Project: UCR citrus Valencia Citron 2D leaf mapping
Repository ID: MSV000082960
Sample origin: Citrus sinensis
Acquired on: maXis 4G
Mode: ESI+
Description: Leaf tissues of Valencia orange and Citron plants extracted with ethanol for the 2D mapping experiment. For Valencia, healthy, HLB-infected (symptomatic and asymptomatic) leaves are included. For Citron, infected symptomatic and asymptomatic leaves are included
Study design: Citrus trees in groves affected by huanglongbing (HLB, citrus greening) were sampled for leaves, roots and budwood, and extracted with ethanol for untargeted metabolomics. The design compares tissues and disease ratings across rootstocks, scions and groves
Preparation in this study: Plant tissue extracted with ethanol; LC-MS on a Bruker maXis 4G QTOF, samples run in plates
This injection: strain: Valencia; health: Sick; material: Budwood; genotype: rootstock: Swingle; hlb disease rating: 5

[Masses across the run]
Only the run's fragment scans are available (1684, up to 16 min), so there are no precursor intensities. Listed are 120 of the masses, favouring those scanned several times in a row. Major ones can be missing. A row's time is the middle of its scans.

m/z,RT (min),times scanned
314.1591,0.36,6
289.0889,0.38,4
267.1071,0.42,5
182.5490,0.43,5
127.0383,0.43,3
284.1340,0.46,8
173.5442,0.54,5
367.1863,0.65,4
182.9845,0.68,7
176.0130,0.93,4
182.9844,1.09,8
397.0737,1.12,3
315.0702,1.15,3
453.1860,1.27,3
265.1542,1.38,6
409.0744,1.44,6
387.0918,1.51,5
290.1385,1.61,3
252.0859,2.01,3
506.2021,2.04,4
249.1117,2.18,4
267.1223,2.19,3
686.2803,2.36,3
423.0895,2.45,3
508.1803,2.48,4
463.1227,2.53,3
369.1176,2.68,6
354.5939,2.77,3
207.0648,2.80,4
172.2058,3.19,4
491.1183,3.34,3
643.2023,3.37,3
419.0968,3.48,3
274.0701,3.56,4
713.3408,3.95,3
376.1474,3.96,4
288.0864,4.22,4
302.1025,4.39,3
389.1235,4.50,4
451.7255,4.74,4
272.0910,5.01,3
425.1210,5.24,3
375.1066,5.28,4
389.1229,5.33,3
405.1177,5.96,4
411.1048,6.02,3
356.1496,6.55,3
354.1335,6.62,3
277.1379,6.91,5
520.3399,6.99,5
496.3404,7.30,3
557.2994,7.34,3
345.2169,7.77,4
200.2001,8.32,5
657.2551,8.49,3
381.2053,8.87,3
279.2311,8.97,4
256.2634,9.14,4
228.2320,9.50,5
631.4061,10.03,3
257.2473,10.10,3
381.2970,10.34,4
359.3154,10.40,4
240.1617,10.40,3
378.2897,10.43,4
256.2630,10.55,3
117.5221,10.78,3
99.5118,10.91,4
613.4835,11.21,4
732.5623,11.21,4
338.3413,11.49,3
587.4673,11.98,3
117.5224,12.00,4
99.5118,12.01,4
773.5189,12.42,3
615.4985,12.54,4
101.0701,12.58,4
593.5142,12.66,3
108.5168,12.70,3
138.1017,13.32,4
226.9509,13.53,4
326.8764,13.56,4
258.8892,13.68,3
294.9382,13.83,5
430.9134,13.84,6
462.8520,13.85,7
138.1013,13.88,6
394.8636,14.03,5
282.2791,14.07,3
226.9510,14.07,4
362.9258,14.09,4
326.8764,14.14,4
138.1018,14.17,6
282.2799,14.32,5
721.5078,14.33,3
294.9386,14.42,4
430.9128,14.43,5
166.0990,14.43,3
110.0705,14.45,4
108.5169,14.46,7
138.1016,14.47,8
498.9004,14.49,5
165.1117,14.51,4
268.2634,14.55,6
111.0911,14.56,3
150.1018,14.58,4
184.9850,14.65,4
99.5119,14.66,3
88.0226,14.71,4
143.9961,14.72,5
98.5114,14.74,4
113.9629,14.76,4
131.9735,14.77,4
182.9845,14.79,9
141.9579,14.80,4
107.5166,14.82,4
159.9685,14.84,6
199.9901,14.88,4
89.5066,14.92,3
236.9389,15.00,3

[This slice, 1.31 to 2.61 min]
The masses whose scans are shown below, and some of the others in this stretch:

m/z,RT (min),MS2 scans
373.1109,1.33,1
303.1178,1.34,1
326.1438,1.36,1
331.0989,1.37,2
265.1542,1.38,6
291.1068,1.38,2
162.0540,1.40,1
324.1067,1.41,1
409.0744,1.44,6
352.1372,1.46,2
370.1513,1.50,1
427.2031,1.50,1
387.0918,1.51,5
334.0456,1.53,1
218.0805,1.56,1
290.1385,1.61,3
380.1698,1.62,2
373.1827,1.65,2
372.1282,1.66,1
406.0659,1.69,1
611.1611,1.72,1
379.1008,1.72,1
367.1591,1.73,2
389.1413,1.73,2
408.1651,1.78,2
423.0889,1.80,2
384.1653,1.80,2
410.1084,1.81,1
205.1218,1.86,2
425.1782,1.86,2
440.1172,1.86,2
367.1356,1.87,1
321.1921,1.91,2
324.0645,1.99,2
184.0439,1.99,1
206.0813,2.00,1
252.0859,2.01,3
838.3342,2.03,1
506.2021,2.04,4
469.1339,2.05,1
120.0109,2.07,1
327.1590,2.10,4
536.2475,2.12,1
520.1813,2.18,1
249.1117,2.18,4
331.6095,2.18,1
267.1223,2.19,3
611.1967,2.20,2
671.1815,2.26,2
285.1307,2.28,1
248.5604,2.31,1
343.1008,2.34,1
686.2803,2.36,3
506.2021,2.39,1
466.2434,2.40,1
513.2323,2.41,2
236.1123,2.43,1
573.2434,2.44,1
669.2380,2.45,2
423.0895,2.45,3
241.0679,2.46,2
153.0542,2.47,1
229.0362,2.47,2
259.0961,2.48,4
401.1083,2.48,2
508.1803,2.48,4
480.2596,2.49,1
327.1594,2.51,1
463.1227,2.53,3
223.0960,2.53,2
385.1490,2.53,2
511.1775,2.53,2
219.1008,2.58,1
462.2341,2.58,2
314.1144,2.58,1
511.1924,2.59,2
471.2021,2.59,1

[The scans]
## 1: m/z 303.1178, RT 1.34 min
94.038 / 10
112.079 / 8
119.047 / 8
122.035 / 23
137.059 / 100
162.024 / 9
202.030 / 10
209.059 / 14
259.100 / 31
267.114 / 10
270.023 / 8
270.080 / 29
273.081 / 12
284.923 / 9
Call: Ranked ion formulas (unconfirmed): C16H19N2O2S+, score 0.14.

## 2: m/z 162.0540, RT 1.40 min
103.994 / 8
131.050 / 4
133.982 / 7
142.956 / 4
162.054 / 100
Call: Composition C9H8NO2+; not identified further. A better scan would help confirm this.

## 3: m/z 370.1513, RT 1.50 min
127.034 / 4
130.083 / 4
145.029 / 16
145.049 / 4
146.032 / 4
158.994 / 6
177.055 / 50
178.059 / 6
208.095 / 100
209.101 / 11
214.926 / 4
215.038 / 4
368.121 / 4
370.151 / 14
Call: Tentative composition C17H24NO8+. Another ion of the same compound would help confirm this. (p = 0.58).
Assigned peaks:
- 145.029: C9H5O2+
- 177.055: C10H9O3+
- 208.095: C11H14NO3+
- 370.151: C17H24NO8+ precursor

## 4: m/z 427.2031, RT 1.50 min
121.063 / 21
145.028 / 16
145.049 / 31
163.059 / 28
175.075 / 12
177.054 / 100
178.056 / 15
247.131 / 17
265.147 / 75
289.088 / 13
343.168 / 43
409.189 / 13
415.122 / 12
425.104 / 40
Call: Unassigned.

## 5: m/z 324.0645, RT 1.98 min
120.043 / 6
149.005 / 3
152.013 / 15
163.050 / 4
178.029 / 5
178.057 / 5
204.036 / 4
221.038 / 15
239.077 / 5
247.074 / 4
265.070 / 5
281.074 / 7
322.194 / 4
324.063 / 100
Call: Likely formula C13H13N3O5S ([M+H]+, ion C13H14N3O5S+). A better scan would help confirm this. (p = 0.74).
Assigned peaks:
- 120.043: C7H6NO+
- 149.005: C8H5OS+
- 163.050: C8H7N2O2+
- 221.038: C10H9N2O2S+
- 324.063: C13H14N3O5S+ precursor

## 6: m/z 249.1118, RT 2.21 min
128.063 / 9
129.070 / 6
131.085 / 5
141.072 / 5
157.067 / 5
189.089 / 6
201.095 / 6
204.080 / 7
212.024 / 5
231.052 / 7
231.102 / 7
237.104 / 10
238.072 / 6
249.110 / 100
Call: Tentative composition C14H17O4+.

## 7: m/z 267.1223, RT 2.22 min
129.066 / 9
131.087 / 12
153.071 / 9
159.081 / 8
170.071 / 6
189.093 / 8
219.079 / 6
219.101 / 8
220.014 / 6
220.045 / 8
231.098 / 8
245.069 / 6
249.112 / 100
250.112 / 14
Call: Tentative composition C14H19O5+. (p = 0.84).
Assigned peaks:
- 153.071: C12H9+
- 159.081: C11H11O+
- 219.101: C13H15O3+ (loss of CH4O2)
- 249.112: C14H17O4+ (loss of H2O)

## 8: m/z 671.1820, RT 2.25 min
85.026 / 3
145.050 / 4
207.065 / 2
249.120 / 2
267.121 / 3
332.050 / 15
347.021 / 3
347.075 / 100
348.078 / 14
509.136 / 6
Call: Likely formula C29H34O18 ([M+H]+, ion C29H35O18+). (p = 0.97).
Assigned peaks:
- 347.075: C17H15O8+
Candidates for C29H34O18 [M+H]+, with the chance of each:
- COc1cc(-c2oc3cc(O)c(OC)c(O)c3c(=O)c2OC2OC(COC3OC(CO)C(O)C(O)C3O)C(O)C(O)C2O)ccc1O 8%
- Limocitrin 3-O-sophoroside, COc1cc(-c2oc3c(OC)c(O)cc(O)c3c(=O)c2OC2OC(CO)C(O)C(O)C2OC2OC(CO)C(O)C(O)C2O)ccc1O 3%
- COc1cc(-c2oc3c(OC)c(O)cc(O)c3c(=O)c2OC2OC(COC3OC(CO)C(O)C(O)C3O)C(O)C(O)C2O)ccc1O (in silico) 3%
- none of these 86%

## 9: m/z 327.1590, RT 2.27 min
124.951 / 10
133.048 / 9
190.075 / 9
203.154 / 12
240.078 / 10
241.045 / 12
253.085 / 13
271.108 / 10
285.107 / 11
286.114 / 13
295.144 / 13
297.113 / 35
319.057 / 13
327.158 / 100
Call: Tentative composition C20H23O4+.

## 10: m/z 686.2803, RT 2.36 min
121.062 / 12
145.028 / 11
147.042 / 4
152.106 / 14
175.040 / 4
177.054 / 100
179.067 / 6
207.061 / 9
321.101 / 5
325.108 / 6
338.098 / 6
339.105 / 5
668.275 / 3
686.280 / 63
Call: Likely formula C35H43NO13 ([M+H]+, ion C35H44NO13+). (p = 0.74).
Assigned peaks:
- 145.028: C9H5O2+
- 152.106: C9H14NO+
- 175.040: C10H7O3+
- 177.054: C10H9O3+
- 321.101: C9H21O12+
- 325.108: C19H17O5+
- 339.105: C16H19O8+
- 686.280: C35H44NO13+ precursor

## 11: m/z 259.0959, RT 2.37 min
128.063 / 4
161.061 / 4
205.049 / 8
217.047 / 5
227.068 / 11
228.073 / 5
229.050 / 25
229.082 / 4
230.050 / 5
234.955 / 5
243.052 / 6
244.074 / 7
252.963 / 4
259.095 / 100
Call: Likely formula C15H14O4 ([M+H]+, ion C15H15O4+).

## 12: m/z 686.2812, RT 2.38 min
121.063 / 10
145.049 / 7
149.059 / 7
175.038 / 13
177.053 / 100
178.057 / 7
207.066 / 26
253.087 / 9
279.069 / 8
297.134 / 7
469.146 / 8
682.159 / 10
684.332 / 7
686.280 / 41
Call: Tentative composition C35H44NO13+. A better scan would help confirm this. (p = 0.84).
Assigned peaks:
- 145.049: C6H9O4+
- 149.059: C9H9O2+
- 175.038: C10H7O3+
- 177.053: C10H9O3+
- 207.066: C11H11O4+
- 253.087: C16H13O3+
- 279.069: C10H15O9+
- 297.134: C15H21O6+
- 469.146: C25H25O9+
- 686.280: C35H44NO13+ precursor

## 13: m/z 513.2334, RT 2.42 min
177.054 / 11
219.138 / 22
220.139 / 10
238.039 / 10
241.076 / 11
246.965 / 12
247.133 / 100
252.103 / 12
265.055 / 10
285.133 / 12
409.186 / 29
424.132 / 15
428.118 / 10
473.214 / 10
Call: Likely formula C25H36O11 ([M+H]+, ion C25H37O11+). A better scan would help confirm this. (p = 0.79).
Assigned peaks:
- 177.054: C10H9O3+
- 219.138: C14H19O2+
- 247.133: C15H19O3+
- 265.055: C9H13O9+
- 285.133: C14H21O6+
- 409.186: C21H29O8+

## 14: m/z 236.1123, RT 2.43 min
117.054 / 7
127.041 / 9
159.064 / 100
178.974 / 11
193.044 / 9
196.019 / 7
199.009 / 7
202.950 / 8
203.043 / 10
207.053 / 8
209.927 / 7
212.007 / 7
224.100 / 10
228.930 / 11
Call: [M+NH4]+ of C9H14O6, probably triacetin, CC(=O)OCC(COC(C)=O)OC(C)=O. A better scan would help confirm this. (p = 0.83).
Assigned peaks:
- 117.054: C5H9O3+
- 159.064: C7H11O4+ (loss of C2H7NO2)
Candidates for C9H14O6 [M+NH4]+, with the chance of each:
- triacetin, CC(=O)OCC(COC(C)=O)OC(C)=O 83%
- none of these 17%

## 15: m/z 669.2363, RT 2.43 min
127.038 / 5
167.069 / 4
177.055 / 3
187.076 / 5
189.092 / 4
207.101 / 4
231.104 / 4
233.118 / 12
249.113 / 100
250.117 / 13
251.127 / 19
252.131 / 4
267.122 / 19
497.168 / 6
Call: Likely formula C31H40O16 ([M+H]+, ion C31H41O16+). (p = 0.95). Class: Lignan glycosides.
Assigned peaks:
- 127.038: C6H7O3+
- 167.069: C9H11O3+
- 187.076: C12H11O2+
- 233.118: C14H17O3+
- 249.113: C14H17O4+
- 251.127: C14H19O4+
- 267.122: C14H19O5+
- 497.168: C23H29O12+
Candidates for C31H40O16 [M+H]+, with the chance of each:
- COc1cc(C2c3c(cc(OC)c(O)c3OC)CC(CO)C2COC2OC(COC(=O)CC(=O)O)C(O)C(O)C2O)cc(OC)c1O (in silico) 16%
- COc1cc(C2c3c(cc(OC)c(O)c3OC)CC(COC3OC(COC(=O)CC(=O)O)C(O)C(O)C3O)C2CO)cc(OC)c1O (in silico) 4%
- none of these 80%

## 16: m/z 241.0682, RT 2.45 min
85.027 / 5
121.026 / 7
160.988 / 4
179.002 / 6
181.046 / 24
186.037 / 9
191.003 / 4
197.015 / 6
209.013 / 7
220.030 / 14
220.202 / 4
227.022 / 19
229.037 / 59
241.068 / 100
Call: Appears at about the same time as scan 14, and together they fit one molecule, C9H14O6, as [M+NH4]+ there and [M+Na]+ here. That would make the ion C9H14NaO6+.

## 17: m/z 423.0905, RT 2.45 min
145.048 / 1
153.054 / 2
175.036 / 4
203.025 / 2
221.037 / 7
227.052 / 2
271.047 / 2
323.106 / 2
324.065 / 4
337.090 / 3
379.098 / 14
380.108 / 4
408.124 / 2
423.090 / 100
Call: Tentative composition C17H20NaO11+. (p = 0.60).
Assigned peaks:
- 145.048: C4H10NaO4+
- 153.054: C8H9O3+
- 175.036: C8H8NaO3+
- 227.052: C8H12NaO6+
- 337.090: C14H18NaO8+ (loss of C3H2O3)
- 379.098: C16H20NaO9+ (loss of CO2)
- 423.090: C17H20NaO11+ precursor

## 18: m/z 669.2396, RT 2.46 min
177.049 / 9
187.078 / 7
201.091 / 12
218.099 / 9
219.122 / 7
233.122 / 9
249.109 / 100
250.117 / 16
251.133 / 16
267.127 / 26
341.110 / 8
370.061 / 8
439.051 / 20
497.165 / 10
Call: Tentative composition C31H41O16+. A better scan would help confirm this. Much of the strong signal is not assigned to this ion.

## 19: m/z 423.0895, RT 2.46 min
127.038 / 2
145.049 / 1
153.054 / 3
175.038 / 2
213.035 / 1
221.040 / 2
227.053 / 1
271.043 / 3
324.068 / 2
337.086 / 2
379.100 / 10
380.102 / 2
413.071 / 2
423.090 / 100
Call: Likely formula C17H20O11 ([M+Na]+, ion C17H20NaO11+). A better scan would help confirm this. (p = 0.76).
Assigned peaks:
- 145.049: C6H9O4+
- 153.054: C8H9O3+
- 221.040: C9H10NaO5+
- 337.086: C14H18NaO8+ (loss of C3H2O3)
- 379.100: C16H20NaO9+ (loss of CO2)
- 423.090: C17H20NaO11+ precursor

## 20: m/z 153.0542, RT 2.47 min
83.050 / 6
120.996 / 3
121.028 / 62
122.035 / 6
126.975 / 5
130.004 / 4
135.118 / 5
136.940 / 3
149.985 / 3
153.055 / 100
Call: Likely formula C8H8O3 ([M+H]+, ion C8H9O3+). (p = 0.78).
Assigned peaks:
- 83.050: C5H7O+ (loss of C3H2O2)
- 121.028: C7H5O2+ (loss of CH4O)
- 153.055: C8H9O3+ precursor
Candidates for C8H8O3 [M+H]+, with the chance of each:
- Methyl salicylate, COC(=O)c1ccccc1O 7%
- 3-methoxy-4-oxocyclohexa-1,5-diene-1-carbaldehyde, COC1C=C(C=O)C=CC1=O 6%
- none of these 87%

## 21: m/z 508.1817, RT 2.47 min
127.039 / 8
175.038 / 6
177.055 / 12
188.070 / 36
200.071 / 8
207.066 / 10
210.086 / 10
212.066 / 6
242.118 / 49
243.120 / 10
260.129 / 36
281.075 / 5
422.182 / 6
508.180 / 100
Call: Likely formula C24H29NO11 ([M+H]+, ion C24H30NO11+). (p = 0.86).
Assigned peaks:
- 127.039: C6H7O3+
- 175.038: C10H7O3+
- 177.055: C10H9O3+
- 188.070: C11H10NO2+
- 200.071: C12H10NO2+
- 207.066: C11H11O4+
- 242.118: C15H16NO2+
- 260.129: C15H18NO3+
- 422.182: C21H28NO8+ (loss of C3H2O3)
- 508.180: C24H30NO11+ precursor

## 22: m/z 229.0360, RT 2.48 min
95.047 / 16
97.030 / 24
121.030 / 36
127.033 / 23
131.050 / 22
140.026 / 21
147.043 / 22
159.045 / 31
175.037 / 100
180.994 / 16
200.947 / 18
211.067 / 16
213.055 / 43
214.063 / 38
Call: Not annotated.

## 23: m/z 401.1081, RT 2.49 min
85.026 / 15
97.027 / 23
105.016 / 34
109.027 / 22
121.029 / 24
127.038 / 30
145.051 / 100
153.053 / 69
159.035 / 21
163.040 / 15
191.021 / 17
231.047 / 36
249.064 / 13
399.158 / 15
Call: Elutes with scan 19, and together they fit one molecule, C17H20O11, as [M+Na]+ there and [M+H]+ here. That would make the ion C17H21O11+.

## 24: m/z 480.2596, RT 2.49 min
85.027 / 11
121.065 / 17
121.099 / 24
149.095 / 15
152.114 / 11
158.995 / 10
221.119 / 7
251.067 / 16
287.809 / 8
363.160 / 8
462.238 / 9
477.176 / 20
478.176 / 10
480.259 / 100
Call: Tentative composition C25H38NO8+. A better scan would help confirm this.

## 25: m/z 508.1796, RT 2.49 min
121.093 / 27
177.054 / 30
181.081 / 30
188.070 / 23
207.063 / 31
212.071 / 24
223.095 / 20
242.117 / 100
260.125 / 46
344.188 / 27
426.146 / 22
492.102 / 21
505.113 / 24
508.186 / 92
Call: Likely formula C24H29NO11 ([M+H]+, ion C24H30NO11+). A better scan would help confirm this. (p = 0.86).
Assigned peaks:
- 177.054: C10H9O3+
- 188.070: C11H10NO2+
- 207.063: C11H11O4+
- 212.071: C13H10NO2+
- 223.095: C12H15O4+
- 242.117: C15H16NO2+
- 344.188: C20H26NO4+
- 508.186: C24H30NO11+ precursor

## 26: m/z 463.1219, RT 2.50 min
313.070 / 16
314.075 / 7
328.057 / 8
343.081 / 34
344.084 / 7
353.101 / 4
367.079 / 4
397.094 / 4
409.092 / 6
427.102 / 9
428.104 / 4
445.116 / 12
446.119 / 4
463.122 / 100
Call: [M+H]+ of C22H22O11. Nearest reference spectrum Scoparin, COc1cc(-c2cc(=O)c3c(O)cc(O)c(C4OC(CO)C(O)C(O)C4O)c3o2)ccc1O; the fit is partial, so an isomer is as likely. The spectrum does not separate it from Isoscoparin (COc1cc(-c2cc(=O)c3c(O)c(C4OC(CO)C(O)C(O)C4O)c(O)cc3o2)ccc1O). Class: Flavonoids.
Assigned peaks:
- 313.070: C17H13O6+
- 343.081: C18H15O7+
- 353.101: C20H17O6+
- 367.079: C20H15O7+
- 397.094: C21H17O8+
- 409.092: C22H17O8+ (loss of 3 H2O)
- 427.102: C22H19O9+ (loss of 2 H2O)
- 445.116: C22H21O10+ (loss of H2O)
- 463.122: C22H23O11+ precursor

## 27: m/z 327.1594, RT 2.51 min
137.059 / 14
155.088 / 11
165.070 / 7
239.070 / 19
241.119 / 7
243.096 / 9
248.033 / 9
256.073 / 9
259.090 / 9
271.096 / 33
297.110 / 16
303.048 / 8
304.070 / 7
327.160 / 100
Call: Likely formula C20H22O4 ([M+H]+, ion C20H23O4+).

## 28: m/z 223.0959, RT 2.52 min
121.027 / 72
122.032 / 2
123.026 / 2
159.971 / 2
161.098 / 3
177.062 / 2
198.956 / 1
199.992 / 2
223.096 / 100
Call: Likely formula C12H14O4 ([M+H]+, ion C12H15O4+). (p = 0.91). Class: Benzene and substituted derivatives. A better scan would help confirm this.
Assigned peaks:
- 121.027: C7H5O2+
- 223.096: C12H15O4+ precursor

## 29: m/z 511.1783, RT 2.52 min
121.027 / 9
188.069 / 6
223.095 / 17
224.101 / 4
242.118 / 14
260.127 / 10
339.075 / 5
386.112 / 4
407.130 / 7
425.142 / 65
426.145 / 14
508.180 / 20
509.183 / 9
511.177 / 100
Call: Tentative composition C22H32NaO12+. (p = 0.61).
Assigned peaks:
- 121.027: C5H6NaO2+
- 511.177: C22H32NaO12+ precursor

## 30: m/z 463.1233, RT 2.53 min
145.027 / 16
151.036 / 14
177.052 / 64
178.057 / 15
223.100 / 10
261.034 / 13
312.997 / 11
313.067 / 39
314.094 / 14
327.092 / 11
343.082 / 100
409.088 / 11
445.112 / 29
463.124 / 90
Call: Composition C22H23O11+; not identified further. (p = 0.98).
Assigned peaks:
- 145.027: C9H5O2+
- 313.067: C17H13O6+
- 343.082: C18H15O7+
- 409.088: C22H17O8+ (loss of 3 H2O)
- 445.112: C22H21O10+ (loss of H2O)
- 463.124: C22H23O11+ precursor

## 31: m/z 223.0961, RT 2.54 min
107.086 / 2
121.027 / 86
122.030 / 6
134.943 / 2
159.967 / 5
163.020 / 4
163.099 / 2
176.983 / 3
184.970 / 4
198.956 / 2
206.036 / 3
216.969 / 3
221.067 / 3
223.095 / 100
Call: Likely formula C12H14O4 ([M+H]+, ion C12H15O4+). (p = 0.80).
Assigned peaks:
- 121.027: C7H5O2+
- 223.095: C12H15O4+ precursor

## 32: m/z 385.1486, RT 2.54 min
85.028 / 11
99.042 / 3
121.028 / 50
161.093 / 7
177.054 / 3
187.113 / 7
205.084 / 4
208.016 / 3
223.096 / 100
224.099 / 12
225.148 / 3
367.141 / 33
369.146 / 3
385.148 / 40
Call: Composition C18H25O9+; not identified further. (p = 0.99).
Assigned peaks:
- 85.028: C4H5O2+
- 121.028: C7H5O2+
- 187.113: C13H15O+
- 223.096: C12H15O4+
- 367.141: C18H23O8+ (loss of H2O)
- 385.148: C18H25O9+ precursor

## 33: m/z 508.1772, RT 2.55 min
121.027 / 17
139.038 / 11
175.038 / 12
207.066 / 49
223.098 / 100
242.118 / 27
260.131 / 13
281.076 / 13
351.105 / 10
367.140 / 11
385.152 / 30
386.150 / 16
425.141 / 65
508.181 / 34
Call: Likely formula C24H29NO11 ([M+H]+, ion C24H30NO11+). A better scan would help confirm this. (p = 0.76).
Assigned peaks:
- 121.027: C7H5O2+
- 139.038: C7H7O3+
- 175.038: C10H7O3+
- 207.066: C11H11O4+
- 223.098: C12H15O4+
- 242.118: C15H16NO2+
- 351.105: C17H19O8+
- 367.140: C18H23O8+
- 425.141: C20H25O10+ (loss of C4H5NO)
- 508.181: C24H30NO11+ precursor

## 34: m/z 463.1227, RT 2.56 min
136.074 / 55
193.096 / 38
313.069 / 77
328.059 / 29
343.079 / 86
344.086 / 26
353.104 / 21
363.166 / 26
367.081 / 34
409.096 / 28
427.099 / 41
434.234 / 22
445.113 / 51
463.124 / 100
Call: Composition C22H23O11+; not identified further. (p = 1.00). Class: Flavonoids.
Assigned peaks:
- 313.069: C17H13O6+
- 343.079: C18H15O7+
- 353.104: C20H17O6+
- 367.081: C20H15O7+
- 427.099: C22H19O9+ (loss of 2 H2O)
- 445.113: C22H21O10+ (loss of H2O)
- 463.124: C22H23O11+ precursor

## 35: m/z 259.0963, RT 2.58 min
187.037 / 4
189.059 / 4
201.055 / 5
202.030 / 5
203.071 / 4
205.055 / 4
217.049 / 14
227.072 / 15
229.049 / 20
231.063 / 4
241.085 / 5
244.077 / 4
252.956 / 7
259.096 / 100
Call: Likely formula C15H14O4 ([M+H]+, ion C15H15O4+). (p = 0.80).
Assigned peaks:
- 201.055: C12H9O3+ (loss of C3H6O)
- 203.071: C12H11O3+ (loss of C3H4O)
- 217.049: C12H9O4+ (loss of C3H6)
- 227.072: C14H11O3+ (loss of CH4O)
- 229.049: C13H9O4+ (loss of C2H6)
- 231.063: C13H11O4+ (loss of C2H4)
- 241.085: C15H13O3+ (loss of H2O)
- 259.096: C15H15O4+ precursor

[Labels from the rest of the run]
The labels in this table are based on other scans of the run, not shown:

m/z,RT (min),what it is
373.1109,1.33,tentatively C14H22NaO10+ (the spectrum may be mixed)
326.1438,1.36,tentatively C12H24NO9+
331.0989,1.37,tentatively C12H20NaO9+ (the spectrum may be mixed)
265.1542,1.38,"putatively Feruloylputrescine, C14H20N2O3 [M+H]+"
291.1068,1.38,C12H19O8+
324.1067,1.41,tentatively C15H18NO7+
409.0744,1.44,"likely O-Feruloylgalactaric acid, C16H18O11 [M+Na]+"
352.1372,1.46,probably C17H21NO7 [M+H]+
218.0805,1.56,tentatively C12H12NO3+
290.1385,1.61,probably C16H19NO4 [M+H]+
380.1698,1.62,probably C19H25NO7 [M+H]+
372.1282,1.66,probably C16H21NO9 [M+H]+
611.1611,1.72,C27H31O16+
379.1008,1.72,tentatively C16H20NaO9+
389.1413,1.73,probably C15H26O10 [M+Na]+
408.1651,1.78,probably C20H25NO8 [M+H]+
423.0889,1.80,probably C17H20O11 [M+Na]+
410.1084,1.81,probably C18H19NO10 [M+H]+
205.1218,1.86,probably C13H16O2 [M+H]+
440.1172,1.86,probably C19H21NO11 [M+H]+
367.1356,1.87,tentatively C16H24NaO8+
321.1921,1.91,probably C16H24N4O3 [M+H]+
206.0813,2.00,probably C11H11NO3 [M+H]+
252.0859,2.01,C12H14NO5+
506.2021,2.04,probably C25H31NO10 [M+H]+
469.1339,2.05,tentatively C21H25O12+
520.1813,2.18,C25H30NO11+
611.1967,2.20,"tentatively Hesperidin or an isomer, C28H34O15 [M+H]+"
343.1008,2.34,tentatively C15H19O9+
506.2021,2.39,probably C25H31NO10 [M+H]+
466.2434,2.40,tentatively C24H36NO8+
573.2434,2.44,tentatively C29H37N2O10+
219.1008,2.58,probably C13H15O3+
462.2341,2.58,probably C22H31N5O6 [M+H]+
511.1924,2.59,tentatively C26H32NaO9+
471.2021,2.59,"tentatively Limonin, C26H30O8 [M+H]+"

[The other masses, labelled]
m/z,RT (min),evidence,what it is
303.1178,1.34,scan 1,not assigned
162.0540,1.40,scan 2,probably C9H8NO2+
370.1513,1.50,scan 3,tentatively C17H24NO8+
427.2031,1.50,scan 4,not assigned
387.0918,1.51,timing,probably [M+H]+ of the molecule that gives 409.0744 (likely O-Feruloylgalactaric acid)
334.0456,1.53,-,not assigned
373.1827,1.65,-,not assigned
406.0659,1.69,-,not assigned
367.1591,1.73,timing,probably [M+H]+ of the molecule that gives 389.1413 (C15H26O10)
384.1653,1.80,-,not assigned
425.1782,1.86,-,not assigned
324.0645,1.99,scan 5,probably C13H13N3O5S [M+H]+
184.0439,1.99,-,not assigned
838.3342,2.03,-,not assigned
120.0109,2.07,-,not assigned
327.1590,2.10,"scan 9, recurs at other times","tentatively C20H23O4+ (perhaps background, or a peak's tail)"
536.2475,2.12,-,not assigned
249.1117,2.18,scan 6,tentatively C14H17O4+
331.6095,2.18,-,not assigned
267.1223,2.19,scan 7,tentatively C14H19O5+
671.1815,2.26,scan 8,probably C29H34O18 [M+H]+
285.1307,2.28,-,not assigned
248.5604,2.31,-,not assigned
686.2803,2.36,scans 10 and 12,probably C35H43NO13 [M+H]+
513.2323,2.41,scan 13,probably C25H36O11 [M+H]+
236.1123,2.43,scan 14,"likely triacetin, C9H14O6 [M+NH4]+"
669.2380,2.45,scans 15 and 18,probably C31H40O16 [M+H]+
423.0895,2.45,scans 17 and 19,probably C17H20O11 [M+Na]+
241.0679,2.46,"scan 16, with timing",probably [M+Na]+ of the molecule that gives 236.1123 (likely triacetin)
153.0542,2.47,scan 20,probably C8H8O3 [M+H]+
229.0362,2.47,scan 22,not assigned
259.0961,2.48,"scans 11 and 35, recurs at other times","probably C15H14O4 [M+H]+ (perhaps background, or a peak's tail)"
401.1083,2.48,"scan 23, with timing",probably [M+H]+ of the molecule that gives 423.0895 (C17H20O11)
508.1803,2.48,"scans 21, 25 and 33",probably C24H29NO11 [M+H]+
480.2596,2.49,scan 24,tentatively C25H38NO8+
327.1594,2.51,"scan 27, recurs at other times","probably C20H22O4 [M+H]+ (perhaps background, or a peak's tail)"
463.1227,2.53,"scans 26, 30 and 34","tentatively Scoparin or an isomer, C22H22O11 [M+H]+"
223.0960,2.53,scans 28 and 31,probably C12H14O4 [M+H]+
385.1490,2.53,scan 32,C18H25O9+
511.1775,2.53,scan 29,tentatively C22H32NaO12+
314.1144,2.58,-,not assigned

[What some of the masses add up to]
- At 1.44 min, 2 masses probably come from one molecule, likely O-Feruloylgalactaric acid (C16H18O11): 409.0744 [M+Na]+ and 387.0918 [M+H]+.
- At 1.73 min, 2 masses probably come from one molecule, C15H26O10: 389.1413 [M+Na]+ and 367.1591 [M+H]+.
- At 2.43 min, 2 masses probably come from one molecule, likely triacetin (C9H14O6): 236.1123 [M+NH4]+ and 241.0679 [M+Na]+.
- At 2.45 min, 2 masses probably come from one molecule, C17H20O11: 423.0895 [M+Na]+ and 401.1083 [M+H]+.